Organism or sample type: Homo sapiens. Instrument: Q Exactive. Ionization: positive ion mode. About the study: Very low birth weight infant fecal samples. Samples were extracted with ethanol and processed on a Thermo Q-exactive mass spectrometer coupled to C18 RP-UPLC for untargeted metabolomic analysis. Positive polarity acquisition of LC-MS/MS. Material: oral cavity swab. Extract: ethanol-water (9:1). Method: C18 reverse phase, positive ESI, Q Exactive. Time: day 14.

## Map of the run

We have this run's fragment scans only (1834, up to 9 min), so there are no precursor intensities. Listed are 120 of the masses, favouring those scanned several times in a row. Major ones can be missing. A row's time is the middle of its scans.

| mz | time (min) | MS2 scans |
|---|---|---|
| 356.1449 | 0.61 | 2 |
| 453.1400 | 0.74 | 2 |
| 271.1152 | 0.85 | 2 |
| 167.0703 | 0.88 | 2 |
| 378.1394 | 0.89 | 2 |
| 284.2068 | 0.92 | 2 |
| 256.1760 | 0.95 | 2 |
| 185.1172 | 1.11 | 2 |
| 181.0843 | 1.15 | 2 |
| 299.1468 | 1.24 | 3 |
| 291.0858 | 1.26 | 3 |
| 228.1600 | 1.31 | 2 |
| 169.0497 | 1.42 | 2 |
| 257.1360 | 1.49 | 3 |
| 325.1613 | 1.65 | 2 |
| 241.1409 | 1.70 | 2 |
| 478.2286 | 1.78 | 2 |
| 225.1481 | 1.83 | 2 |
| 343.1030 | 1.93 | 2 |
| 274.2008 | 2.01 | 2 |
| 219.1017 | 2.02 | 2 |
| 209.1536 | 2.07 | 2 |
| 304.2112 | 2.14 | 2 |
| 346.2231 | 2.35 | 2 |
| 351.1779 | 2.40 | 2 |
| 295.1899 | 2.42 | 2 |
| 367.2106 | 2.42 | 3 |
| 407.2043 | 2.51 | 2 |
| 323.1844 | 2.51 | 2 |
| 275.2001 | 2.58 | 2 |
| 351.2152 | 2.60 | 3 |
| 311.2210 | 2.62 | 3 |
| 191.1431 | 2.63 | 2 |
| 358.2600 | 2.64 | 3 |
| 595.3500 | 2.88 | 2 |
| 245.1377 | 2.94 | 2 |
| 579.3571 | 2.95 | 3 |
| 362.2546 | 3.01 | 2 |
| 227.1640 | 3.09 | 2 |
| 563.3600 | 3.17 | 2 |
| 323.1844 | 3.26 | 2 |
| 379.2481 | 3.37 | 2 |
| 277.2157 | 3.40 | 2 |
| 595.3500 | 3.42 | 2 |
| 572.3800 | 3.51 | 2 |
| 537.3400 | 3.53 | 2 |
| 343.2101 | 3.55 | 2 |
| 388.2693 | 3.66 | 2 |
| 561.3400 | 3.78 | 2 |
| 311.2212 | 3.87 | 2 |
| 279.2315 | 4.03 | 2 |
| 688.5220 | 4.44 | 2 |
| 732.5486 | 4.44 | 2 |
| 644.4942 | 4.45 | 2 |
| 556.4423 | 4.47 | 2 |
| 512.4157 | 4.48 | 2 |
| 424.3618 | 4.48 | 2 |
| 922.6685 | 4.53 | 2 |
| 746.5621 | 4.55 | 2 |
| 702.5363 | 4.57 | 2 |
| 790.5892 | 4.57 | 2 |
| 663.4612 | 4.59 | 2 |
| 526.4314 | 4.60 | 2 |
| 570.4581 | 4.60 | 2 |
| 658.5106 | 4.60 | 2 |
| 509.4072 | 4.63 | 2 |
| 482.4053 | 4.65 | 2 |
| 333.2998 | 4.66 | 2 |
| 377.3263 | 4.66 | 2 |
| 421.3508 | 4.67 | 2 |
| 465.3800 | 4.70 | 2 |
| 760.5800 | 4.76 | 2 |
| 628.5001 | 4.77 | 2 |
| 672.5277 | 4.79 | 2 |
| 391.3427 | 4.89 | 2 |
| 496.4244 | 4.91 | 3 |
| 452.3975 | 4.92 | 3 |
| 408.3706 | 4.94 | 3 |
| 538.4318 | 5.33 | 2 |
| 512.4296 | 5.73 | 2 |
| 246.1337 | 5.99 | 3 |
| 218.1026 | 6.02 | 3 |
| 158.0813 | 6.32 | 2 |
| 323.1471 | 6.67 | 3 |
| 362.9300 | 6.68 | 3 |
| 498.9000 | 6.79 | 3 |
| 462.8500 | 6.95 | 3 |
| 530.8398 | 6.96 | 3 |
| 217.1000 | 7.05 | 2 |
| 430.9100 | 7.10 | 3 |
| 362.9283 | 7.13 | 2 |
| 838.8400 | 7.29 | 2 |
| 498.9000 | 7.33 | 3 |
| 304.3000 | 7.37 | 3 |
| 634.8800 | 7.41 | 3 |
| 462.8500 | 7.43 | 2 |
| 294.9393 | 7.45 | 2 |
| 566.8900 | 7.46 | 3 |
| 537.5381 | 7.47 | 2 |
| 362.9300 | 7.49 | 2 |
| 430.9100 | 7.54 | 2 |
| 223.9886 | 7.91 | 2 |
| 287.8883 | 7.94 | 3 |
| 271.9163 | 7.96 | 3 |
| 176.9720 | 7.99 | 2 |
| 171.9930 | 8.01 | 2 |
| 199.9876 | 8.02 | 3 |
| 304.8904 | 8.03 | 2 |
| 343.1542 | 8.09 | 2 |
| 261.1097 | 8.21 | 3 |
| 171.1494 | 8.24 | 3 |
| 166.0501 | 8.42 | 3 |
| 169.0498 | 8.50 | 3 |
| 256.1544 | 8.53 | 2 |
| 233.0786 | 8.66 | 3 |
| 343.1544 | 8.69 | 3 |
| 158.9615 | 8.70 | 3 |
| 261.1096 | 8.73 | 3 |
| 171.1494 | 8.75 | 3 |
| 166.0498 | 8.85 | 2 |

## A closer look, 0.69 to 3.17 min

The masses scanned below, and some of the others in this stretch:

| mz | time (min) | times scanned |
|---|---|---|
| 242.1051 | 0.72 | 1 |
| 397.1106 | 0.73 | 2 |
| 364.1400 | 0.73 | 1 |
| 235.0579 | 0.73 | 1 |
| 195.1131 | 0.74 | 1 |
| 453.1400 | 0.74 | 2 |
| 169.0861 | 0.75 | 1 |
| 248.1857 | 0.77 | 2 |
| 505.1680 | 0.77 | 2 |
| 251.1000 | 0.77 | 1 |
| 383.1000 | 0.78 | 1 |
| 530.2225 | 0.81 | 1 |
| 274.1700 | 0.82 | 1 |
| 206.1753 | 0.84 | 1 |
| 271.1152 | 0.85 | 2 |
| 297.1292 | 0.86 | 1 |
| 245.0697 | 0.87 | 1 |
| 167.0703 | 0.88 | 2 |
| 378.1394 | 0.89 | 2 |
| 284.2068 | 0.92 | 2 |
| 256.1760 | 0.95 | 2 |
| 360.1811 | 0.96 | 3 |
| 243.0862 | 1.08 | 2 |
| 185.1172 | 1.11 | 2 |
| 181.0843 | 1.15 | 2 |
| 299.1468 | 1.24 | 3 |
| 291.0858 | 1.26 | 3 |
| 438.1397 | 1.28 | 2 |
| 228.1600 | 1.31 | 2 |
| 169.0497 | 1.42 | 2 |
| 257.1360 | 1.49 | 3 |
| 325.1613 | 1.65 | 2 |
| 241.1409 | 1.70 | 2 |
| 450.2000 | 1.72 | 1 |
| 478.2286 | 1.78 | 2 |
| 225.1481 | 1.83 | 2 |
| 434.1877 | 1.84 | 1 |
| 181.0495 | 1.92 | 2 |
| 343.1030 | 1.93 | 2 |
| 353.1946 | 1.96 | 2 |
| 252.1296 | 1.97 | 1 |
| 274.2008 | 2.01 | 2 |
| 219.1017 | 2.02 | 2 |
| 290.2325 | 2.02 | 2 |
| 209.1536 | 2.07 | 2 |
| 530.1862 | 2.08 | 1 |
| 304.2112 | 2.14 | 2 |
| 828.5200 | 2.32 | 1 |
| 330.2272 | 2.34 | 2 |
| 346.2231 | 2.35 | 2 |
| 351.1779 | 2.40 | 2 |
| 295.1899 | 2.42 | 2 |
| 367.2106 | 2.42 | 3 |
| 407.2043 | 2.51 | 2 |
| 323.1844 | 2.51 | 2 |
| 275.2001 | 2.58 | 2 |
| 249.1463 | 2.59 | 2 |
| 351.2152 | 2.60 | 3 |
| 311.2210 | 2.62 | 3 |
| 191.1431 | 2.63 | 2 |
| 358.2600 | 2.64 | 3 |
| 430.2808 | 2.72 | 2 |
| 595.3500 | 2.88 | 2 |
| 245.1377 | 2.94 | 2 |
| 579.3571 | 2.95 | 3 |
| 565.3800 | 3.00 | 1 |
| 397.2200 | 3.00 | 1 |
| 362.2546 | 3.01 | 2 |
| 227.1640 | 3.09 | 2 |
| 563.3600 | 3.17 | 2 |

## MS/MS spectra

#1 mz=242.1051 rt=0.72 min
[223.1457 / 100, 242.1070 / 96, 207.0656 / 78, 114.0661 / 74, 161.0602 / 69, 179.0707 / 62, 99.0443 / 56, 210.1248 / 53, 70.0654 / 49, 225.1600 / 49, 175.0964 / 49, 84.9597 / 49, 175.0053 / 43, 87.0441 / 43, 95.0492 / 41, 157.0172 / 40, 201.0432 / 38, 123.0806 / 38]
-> Small ions: 123.0806 C8H11O+, 114.0661 C4H8N3O+, 70.0654 C4H8N+. Commonly read as 70.0654 (proline immonium), though other structures fit.

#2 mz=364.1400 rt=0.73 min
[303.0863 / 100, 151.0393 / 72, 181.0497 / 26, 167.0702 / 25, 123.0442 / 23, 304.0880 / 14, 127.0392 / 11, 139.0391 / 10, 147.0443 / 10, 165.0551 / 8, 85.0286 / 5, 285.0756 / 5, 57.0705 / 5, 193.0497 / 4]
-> Best ion formula, uncertain: C18H22NO7+.
Peak assignments: 303.0863: C16H15O6+ loss of C2H7NO; 285.0756: C16H13O5+; 193.0497: C10H9O4+ loss of C8H13NO3; 181.0497: C9H9O4+ loss of C9H13NO3; 167.0702: C9H11O3+ loss of C9H11NO4; 165.0551: C9H9O3+ loss of C9H13NO4; 151.0393: C8H7O3+; 147.0443: C9H7O2+; 139.0391: C7H7O3+; 127.0392: C6H7O3+; 123.0442: C7H7O2+; 85.0286: C4H5O2+; 57.0705: C4H9+

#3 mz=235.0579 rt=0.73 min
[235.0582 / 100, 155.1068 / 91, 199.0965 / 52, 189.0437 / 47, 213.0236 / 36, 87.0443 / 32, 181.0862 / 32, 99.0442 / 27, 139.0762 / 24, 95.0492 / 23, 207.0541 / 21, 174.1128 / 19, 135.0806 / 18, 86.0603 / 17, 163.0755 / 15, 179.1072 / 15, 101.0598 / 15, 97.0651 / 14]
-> Best ion formula, uncertain: C10H12NaO5+. Another ion of the same compound would help confirm this.

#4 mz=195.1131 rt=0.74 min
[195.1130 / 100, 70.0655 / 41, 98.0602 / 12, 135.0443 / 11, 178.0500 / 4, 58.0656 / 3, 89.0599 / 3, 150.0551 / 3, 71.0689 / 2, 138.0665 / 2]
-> [M+H]+ of C10H14N2O2; a weak lead is O=C1C2CCCN2C(=O)C2CCCN12 or something close to it.
Peak assignments: 195.1130: C10H15N2O2+ (precursor); 150.0551: C8H8NO2+ loss of C2H7N; 135.0443: C8H7O2+ loss of C2H8N2; 98.0602: C5H8NO+ loss of C5H7NO; 70.0655: C4H8N+ loss of C6H7NO2; 58.0656: C3H8N+ loss of C7H7NO2

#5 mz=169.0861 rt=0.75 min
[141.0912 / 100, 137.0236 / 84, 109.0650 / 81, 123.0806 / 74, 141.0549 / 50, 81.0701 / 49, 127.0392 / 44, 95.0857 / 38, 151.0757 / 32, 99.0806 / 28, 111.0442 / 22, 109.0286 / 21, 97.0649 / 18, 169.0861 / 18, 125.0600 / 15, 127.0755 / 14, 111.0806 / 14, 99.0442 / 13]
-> Ion C9H13O3+, likely [M+H]+ of C9H12O3; structure open.
Peak assignments: 169.0861: C9H13O3+ (precursor); 151.0757: C9H11O2+ loss of H2O; 141.0912: C8H13O2+ loss of CO; 141.0549: C7H9O3+ loss of C2H4; 127.0755: C7H11O2+ loss of C2H2O; 127.0392: C6H7O3+ loss of C3H6; 125.0600: C7H9O2+ loss of C2H4O; 123.0806: C8H11O+ loss of CH2O2; 111.0806: C7H11O+ loss of C2H2O2; 111.0442: C6H7O2+ loss of C3H6O; 109.0650: C7H9O+ loss of C2H4O2; 109.0286: C6H5O2+ loss of C3H8O; 99.0806: C6H11O+ loss of C3H2O2; 99.0442: C5H7O2+ loss of C4H6O; 97.0649: C6H9O+ loss of C3H4O2; 95.0857: C7H11+ loss of C2H2O3; 81.0701: C6H9+ loss of C3H4O3
Chance of each structure for C9H12O3 [M+H]+: 10% Epoxyoxophorone, CC1(C)CC(=O)C2OC2(C)C1=O; 6% 8-oxaspiro[4.5]decane-7,9-dione, O=C1CC2(CCCC2)CC(=O)O1; 84% something else

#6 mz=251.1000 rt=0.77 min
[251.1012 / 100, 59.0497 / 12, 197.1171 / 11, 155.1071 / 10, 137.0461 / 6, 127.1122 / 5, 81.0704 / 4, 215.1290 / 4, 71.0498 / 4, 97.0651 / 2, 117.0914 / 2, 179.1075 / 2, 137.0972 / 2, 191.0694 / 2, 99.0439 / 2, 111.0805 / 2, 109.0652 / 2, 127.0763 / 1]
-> Small ions: 155.1071 C9H15O2+, 127.1122 C8H15O+, 127.0763 C7H11O2+, 117.0914 C6H13O2+, 109.0652 C7H9O+, 97.0651 C6H9O+, 81.0704 C6H9+, 71.0498 C4H7O+, 59.0497 C3H7O+.

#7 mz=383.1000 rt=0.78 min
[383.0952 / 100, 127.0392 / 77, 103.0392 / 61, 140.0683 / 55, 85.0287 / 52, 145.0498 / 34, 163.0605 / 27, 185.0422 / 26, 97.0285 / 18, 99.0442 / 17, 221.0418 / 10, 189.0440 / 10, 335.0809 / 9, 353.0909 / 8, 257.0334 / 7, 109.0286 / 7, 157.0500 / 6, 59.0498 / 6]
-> Precursor loses CH2O to 353.0909. Small ions: 127.0392 C6H7O3+, 109.0286 C6H5O2+, 103.0392 C4H7O3+, 99.0442 C5H7O2+, 97.0285 C5H5O2+, 85.0287 C4H5O2+, 59.0498 C3H7O+.

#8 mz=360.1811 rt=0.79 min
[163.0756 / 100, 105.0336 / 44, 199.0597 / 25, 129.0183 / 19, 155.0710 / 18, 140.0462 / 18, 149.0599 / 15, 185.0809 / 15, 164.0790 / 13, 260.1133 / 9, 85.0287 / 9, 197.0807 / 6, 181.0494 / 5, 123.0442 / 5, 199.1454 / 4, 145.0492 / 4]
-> Ion C20H26NO5+, likely [M+NH4]+ of C20H22O5; structure open. Likely class: Benzene and substituted derivatives.
Peak assignments: 199.0597: C9H11O5+ loss of C11H15N; 197.0807: C10H13O4+ loss of C10H13NO; 185.0809: C9H13O4+ loss of C11H13NO; 181.0494: C9H9O4+ loss of C11H17NO; 163.0756: C10H11O2+ loss of C10H15NO3; 155.0710: C8H11O3+; 149.0599: C9H9O2+; 145.0492: C6H9O4+; 140.0462: C7H8O3+•; 129.0183: C5H5O4+; 123.0442: C7H7O2+; 105.0336: C7H5O+; 85.0287: C4H5O2+

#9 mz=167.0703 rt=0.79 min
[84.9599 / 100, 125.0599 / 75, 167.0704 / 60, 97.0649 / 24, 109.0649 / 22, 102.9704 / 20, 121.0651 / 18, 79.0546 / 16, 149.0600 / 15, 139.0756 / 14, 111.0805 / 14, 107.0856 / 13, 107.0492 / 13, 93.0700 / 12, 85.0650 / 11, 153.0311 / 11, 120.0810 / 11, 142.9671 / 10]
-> Precursor loses H2O to 149.0600, CO to 139.0756, C2H2O to 125.0599, CH2O2 to 121.0651. Small ions: 125.0599 C7H9O2+, 121.0651 C8H9O+, 111.0805 C7H11O+, 109.0649 C7H9O+, 107.0856 C8H11+, 97.0649 C6H9O+, 93.0700 C7H9+, 85.0650 C5H9O+, 79.0546 C6H7+.

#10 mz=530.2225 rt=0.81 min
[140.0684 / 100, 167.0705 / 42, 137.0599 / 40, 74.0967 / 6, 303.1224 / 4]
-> Composition C24H36NO12+; not identified further. This scan alone may not settle the call. Some main peaks are unassigned, so the spectrum may be mixed.

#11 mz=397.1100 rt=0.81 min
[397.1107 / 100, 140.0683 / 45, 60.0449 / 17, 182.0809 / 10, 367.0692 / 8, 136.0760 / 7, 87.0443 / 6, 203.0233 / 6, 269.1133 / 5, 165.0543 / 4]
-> Best ion formula, uncertain: C16H22NaO10+. This scan alone may not settle the call.

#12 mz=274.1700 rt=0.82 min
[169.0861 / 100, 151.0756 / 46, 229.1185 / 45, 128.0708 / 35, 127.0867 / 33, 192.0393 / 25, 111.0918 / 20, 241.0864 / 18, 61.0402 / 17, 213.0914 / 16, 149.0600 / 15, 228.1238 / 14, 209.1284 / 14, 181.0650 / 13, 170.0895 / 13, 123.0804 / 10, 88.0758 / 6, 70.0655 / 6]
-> Small ions: 127.0867 C6H11N2O+, 111.0918 C6H11N2+, 88.0758 C4H10NO+, 70.0655 C4H8N+.

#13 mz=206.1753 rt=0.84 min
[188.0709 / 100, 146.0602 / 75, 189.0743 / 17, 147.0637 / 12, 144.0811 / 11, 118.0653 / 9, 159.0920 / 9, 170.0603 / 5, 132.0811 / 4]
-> Best ion formula, uncertain: C10H24NO3+. This scan alone may not settle the call. Some main peaks are unassigned, so the spectrum may be mixed.

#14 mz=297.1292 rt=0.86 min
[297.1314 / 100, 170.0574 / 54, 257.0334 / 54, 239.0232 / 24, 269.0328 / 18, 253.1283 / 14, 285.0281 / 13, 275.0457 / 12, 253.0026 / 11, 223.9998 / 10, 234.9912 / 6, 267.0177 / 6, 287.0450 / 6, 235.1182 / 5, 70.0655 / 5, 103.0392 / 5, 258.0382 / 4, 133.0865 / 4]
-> Small ions: 133.0865 C6H13O3+, 103.0392 C4H7O3+, 70.0655 C4H8N+.

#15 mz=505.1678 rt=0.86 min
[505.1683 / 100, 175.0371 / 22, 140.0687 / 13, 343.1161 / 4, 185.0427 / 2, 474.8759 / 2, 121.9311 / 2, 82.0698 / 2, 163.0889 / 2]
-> Ion C23H30NaO11+, likely [M+Na]+ of C23H30O11; structure open.
Peak assignments: 505.1683: C23H30NaO11+ (precursor); 343.1161: C17H20NaO6+ loss of C6H10O5; 185.0427: C6H10NaO5+; 175.0371: C8H8NaO3+
Chance of each structure for C23H30O11 [M+Na]+: 15% COc1cc(C(CO)C(O)c2ccc(OC3OC(CO)C(O)C(O)C3O)c(OC)c2)ccc1O; 85% something else

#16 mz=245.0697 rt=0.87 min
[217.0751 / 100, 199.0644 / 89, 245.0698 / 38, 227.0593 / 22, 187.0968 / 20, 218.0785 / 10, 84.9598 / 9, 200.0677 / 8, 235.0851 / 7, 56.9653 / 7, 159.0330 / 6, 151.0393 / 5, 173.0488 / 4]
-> Reads as metal adduct ion.

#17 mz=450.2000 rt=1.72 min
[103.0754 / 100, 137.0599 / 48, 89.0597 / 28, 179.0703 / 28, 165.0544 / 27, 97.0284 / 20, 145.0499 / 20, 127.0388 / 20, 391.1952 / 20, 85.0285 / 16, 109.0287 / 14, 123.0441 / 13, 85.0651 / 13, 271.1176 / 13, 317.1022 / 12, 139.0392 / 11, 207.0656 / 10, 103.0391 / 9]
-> Small ions: 139.0392 C7H7O3+, 109.0287 C6H5O2+, 103.0391 C4H7O3+, 89.0597 C4H9O2+, 85.0651 C5H9O+, 85.0285 C4H5O2+. Commonly read as 89.0597 (polyethylene glycol unit), though other structures fit.

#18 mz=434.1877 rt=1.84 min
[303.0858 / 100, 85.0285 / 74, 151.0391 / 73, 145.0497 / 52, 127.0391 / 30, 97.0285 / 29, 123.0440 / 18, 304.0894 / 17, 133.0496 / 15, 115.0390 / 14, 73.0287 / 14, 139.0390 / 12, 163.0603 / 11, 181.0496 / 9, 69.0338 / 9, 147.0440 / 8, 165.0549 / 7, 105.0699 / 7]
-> Small ions: 115.0390 C5H7O3+, 105.0699 C8H9+, 97.0285 C5H5O2+, 85.0285 C4H5O2+, 73.0287 C3H5O2+, 69.0338 C4H5O+.

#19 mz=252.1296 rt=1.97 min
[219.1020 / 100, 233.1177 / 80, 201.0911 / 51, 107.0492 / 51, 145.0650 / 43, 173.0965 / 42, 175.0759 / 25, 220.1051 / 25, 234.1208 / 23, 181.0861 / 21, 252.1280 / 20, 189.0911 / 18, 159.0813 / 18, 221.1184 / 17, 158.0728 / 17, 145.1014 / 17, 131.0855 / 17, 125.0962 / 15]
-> No annotation.

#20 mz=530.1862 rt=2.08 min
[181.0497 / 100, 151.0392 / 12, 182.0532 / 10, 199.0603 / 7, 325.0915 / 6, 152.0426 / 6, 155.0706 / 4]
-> [M+NH4]+ of C23H28O13; a weak lead is COc1cc(C(=O)OCC2OC(Oc3cc(O)c(OC)c(OC)c3)C(O)C(O)C2O)cc(OC)c1O or something close to it. Likely class: Tannins.
Peak assignments: 325.0915: C15H17O8+; 199.0603: C9H11O5+; 181.0497: C9H9O4+; 155.0706: C8H11O3+; 151.0392: C8H7O3+

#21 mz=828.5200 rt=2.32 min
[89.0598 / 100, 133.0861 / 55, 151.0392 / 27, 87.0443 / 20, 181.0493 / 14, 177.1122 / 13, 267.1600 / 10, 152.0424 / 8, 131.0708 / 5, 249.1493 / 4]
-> [M+NH4]+ of C36H74O19; best candidate, uncertain: OCCOCCOCCOCCOCCOCCOCCOCCOCCOCCOCCOCCOCCOCCOCCOCCOCCOCCO. Likely class: Organooxygen compounds. This scan alone may not settle the call.
Peak assignments: 267.1600: C15H23O4+; 249.1493: C15H21O3+; 181.0493: C9H9O4+; 177.1122: C8H17O4+; 151.0392: C8H7O3+; 133.0861: C6H13O3+; 131.0708: C6H11O3+; 89.0598: C4H9O2+; 87.0443: C4H7O2+
Chance of each structure for C36H74O19 [M+NH4]+: 61% OCCOCCOCCOCCOCCOCCOCCOCCOCCOCCOCCOCCOCCOCCOCCOCCOCCOCCO; 39% something else

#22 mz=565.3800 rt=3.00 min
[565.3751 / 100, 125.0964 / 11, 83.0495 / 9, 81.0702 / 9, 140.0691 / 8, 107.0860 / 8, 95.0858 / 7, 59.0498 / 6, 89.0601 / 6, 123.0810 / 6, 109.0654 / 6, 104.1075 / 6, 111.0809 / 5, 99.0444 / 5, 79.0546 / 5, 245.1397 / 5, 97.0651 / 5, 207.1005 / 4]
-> Small ions: 125.0964 C8H13O+, 123.0810 C8H11O+, 111.0809 C7H11O+, 109.0654 C7H9O+, 107.0860 C8H11+, 104.1075 C5H14NO+, 99.0444 C5H7O2+, 97.0651 C6H9O+, 95.0858 C7H11+, 89.0601 C4H9O2+, 83.0495 C5H7O+, 81.0702 C6H9+, 79.0546 C6H7+, 59.0498 C3H7O+. Commonly read as 104.1075 (choline), 89.0601 (polyethylene glycol unit), though other structures fit.

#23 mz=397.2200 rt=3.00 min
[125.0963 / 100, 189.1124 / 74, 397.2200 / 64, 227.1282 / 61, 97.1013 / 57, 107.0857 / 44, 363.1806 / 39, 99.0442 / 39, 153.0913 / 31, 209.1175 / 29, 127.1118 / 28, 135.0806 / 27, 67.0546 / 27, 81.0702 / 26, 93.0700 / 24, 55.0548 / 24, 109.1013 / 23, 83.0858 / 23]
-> Best ion formula, uncertain: C19H34NaO7+. The call may need more than this one scan.
Peak assignments: 397.2200: C19H34NaO7+ (precursor); 227.1282: C12H19O4+ loss of C7H15NaO3; 209.1175: C12H17O3+; 189.1124: C9H17O4+; 153.0913: C9H13O2+; 135.0806: C9H11O+; 127.1118: C8H15O+; 125.0963: C8H13O+; 109.1013: C8H13+; 107.0857: C8H11+; 99.0442: C5H7O2+; 97.1013: C7H13+; 93.0700: C7H9+; 83.0858: C6H11+; 81.0702: C6H9+; 67.0546: C5H7+; 55.0548: C4H7+

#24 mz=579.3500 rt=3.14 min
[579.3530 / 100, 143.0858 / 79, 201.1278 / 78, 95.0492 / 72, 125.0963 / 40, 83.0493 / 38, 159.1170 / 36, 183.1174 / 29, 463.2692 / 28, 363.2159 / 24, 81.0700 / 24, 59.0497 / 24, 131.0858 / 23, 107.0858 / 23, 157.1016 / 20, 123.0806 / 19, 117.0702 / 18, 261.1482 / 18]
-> Small ions: 159.1170 C12H15+, 157.1016 C12H13+, 143.0858 C11H11+, 131.0858 C10H11+, 125.0963 C8H13O+, 123.0806 C8H11O+, 117.0702 C9H9+, 107.0858 C8H11+, 95.0492 C6H7O+, 83.0493 C5H7O+, 81.0700 C6H9+, 59.0497 C3H7O+. Tentative formulas, best first: C32H51O9+, score 0.18.

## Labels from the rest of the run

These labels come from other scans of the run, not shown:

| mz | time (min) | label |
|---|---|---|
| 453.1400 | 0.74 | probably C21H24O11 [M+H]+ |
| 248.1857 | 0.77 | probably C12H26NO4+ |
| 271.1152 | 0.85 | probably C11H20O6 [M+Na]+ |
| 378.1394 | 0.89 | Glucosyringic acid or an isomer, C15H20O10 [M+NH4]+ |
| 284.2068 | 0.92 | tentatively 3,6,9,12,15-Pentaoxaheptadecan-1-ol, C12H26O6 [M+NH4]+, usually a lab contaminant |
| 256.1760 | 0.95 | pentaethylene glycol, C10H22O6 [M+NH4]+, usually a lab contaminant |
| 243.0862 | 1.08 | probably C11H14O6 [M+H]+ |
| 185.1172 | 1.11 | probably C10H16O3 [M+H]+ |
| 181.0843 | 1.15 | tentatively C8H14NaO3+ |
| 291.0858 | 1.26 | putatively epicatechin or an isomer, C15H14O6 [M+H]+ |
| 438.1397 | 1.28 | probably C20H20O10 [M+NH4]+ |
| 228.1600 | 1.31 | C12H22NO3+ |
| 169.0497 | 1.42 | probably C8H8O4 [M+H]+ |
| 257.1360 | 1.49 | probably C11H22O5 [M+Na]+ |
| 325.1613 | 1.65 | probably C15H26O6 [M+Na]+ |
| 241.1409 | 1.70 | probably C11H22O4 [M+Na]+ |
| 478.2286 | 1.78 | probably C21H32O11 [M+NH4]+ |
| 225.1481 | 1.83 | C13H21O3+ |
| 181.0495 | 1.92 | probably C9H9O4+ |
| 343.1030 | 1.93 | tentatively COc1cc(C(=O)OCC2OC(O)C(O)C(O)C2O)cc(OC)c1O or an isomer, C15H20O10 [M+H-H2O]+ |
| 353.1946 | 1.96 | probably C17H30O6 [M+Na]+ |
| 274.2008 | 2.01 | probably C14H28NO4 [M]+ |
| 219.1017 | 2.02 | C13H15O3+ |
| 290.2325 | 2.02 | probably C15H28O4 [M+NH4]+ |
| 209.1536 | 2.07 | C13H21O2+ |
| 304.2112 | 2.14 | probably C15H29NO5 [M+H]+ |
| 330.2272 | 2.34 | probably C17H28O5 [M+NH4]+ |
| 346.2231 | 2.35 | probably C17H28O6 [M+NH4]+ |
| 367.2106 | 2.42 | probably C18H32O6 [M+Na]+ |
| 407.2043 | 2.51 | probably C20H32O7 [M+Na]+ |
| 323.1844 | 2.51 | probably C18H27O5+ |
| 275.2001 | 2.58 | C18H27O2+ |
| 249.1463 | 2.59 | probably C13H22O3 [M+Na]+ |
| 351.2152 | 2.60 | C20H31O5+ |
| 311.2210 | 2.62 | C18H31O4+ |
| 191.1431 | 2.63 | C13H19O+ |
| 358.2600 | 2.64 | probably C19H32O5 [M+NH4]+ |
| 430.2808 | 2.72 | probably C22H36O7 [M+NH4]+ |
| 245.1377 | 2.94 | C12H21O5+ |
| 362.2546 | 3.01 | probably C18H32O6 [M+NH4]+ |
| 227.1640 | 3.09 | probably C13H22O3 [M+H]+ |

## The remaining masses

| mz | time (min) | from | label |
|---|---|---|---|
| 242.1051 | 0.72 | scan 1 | unknown |
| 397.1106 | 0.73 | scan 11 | tentatively C16H22NaO10+ |
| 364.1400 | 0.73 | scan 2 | tentatively C18H22NO7+ |
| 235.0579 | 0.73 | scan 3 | tentatively C10H12NaO5+ |
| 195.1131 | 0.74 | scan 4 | tentatively O=C1C2CCCN2C(=O)C2CCCN12 or an isomer, C10H14N2O2 [M+H]+ |
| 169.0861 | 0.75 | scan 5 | probably C9H12O3 [M+H]+ |
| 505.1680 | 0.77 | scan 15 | probably C23H30O11 [M+Na]+ |
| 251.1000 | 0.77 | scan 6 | unknown |
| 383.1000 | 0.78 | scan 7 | unknown |
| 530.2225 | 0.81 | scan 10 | probably C24H36NO12+ (the spectrum may be mixed) |
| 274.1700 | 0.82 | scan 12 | unknown |
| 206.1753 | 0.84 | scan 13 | tentatively C10H24NO3+ (the spectrum may be mixed) |
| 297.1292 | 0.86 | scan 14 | unknown |
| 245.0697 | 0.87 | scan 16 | probably a metal adduct ion |
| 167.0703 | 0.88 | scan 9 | unknown |
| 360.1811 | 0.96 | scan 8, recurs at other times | probably C20H22O5 [M+NH4]+ (perhaps background, or a peak's tail) |
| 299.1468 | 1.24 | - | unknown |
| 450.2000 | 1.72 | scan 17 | unknown |
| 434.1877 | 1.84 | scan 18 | unknown |
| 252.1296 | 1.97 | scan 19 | unknown |
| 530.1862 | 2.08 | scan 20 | tentatively COc1cc(C(=O)OCC2OC(Oc3cc(O)c(OC)c(OC)c3)C(O)C(O)C2O)cc(OC)c1O or an isomer, C23H28O13 [M+NH4]+ |
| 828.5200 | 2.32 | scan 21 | tentatively OCCOCCOCCOCCOCCOCCOCCOCCOCCOCCOCCOCCOCCOCCOCCOCCOCCOCCO, C36H74O19 [M+NH4]+, usually a lab contaminant |
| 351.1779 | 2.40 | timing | probably [M+Na]+ of the molecule that gives 346.2231 (C17H28O6) |
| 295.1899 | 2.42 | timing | probably [M+H-H2O]+ of the molecule that gives 330.2272 (C17H28O5) |
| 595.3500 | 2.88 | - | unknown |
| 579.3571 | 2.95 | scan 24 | unknown |
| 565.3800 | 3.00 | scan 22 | unknown |
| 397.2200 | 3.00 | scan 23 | tentatively C19H34NaO7+ |
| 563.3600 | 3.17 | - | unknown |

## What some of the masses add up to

- At 2.34 min, 2 masses probably come from one molecule, C17H28O5: 330.2272 [M+NH4]+ and 295.1899 [M+H-H2O]+.
- At 2.35 min, 2 masses probably come from one molecule, C17H28O6: 346.2231 [M+NH4]+ and 351.1779 [M+Na]+.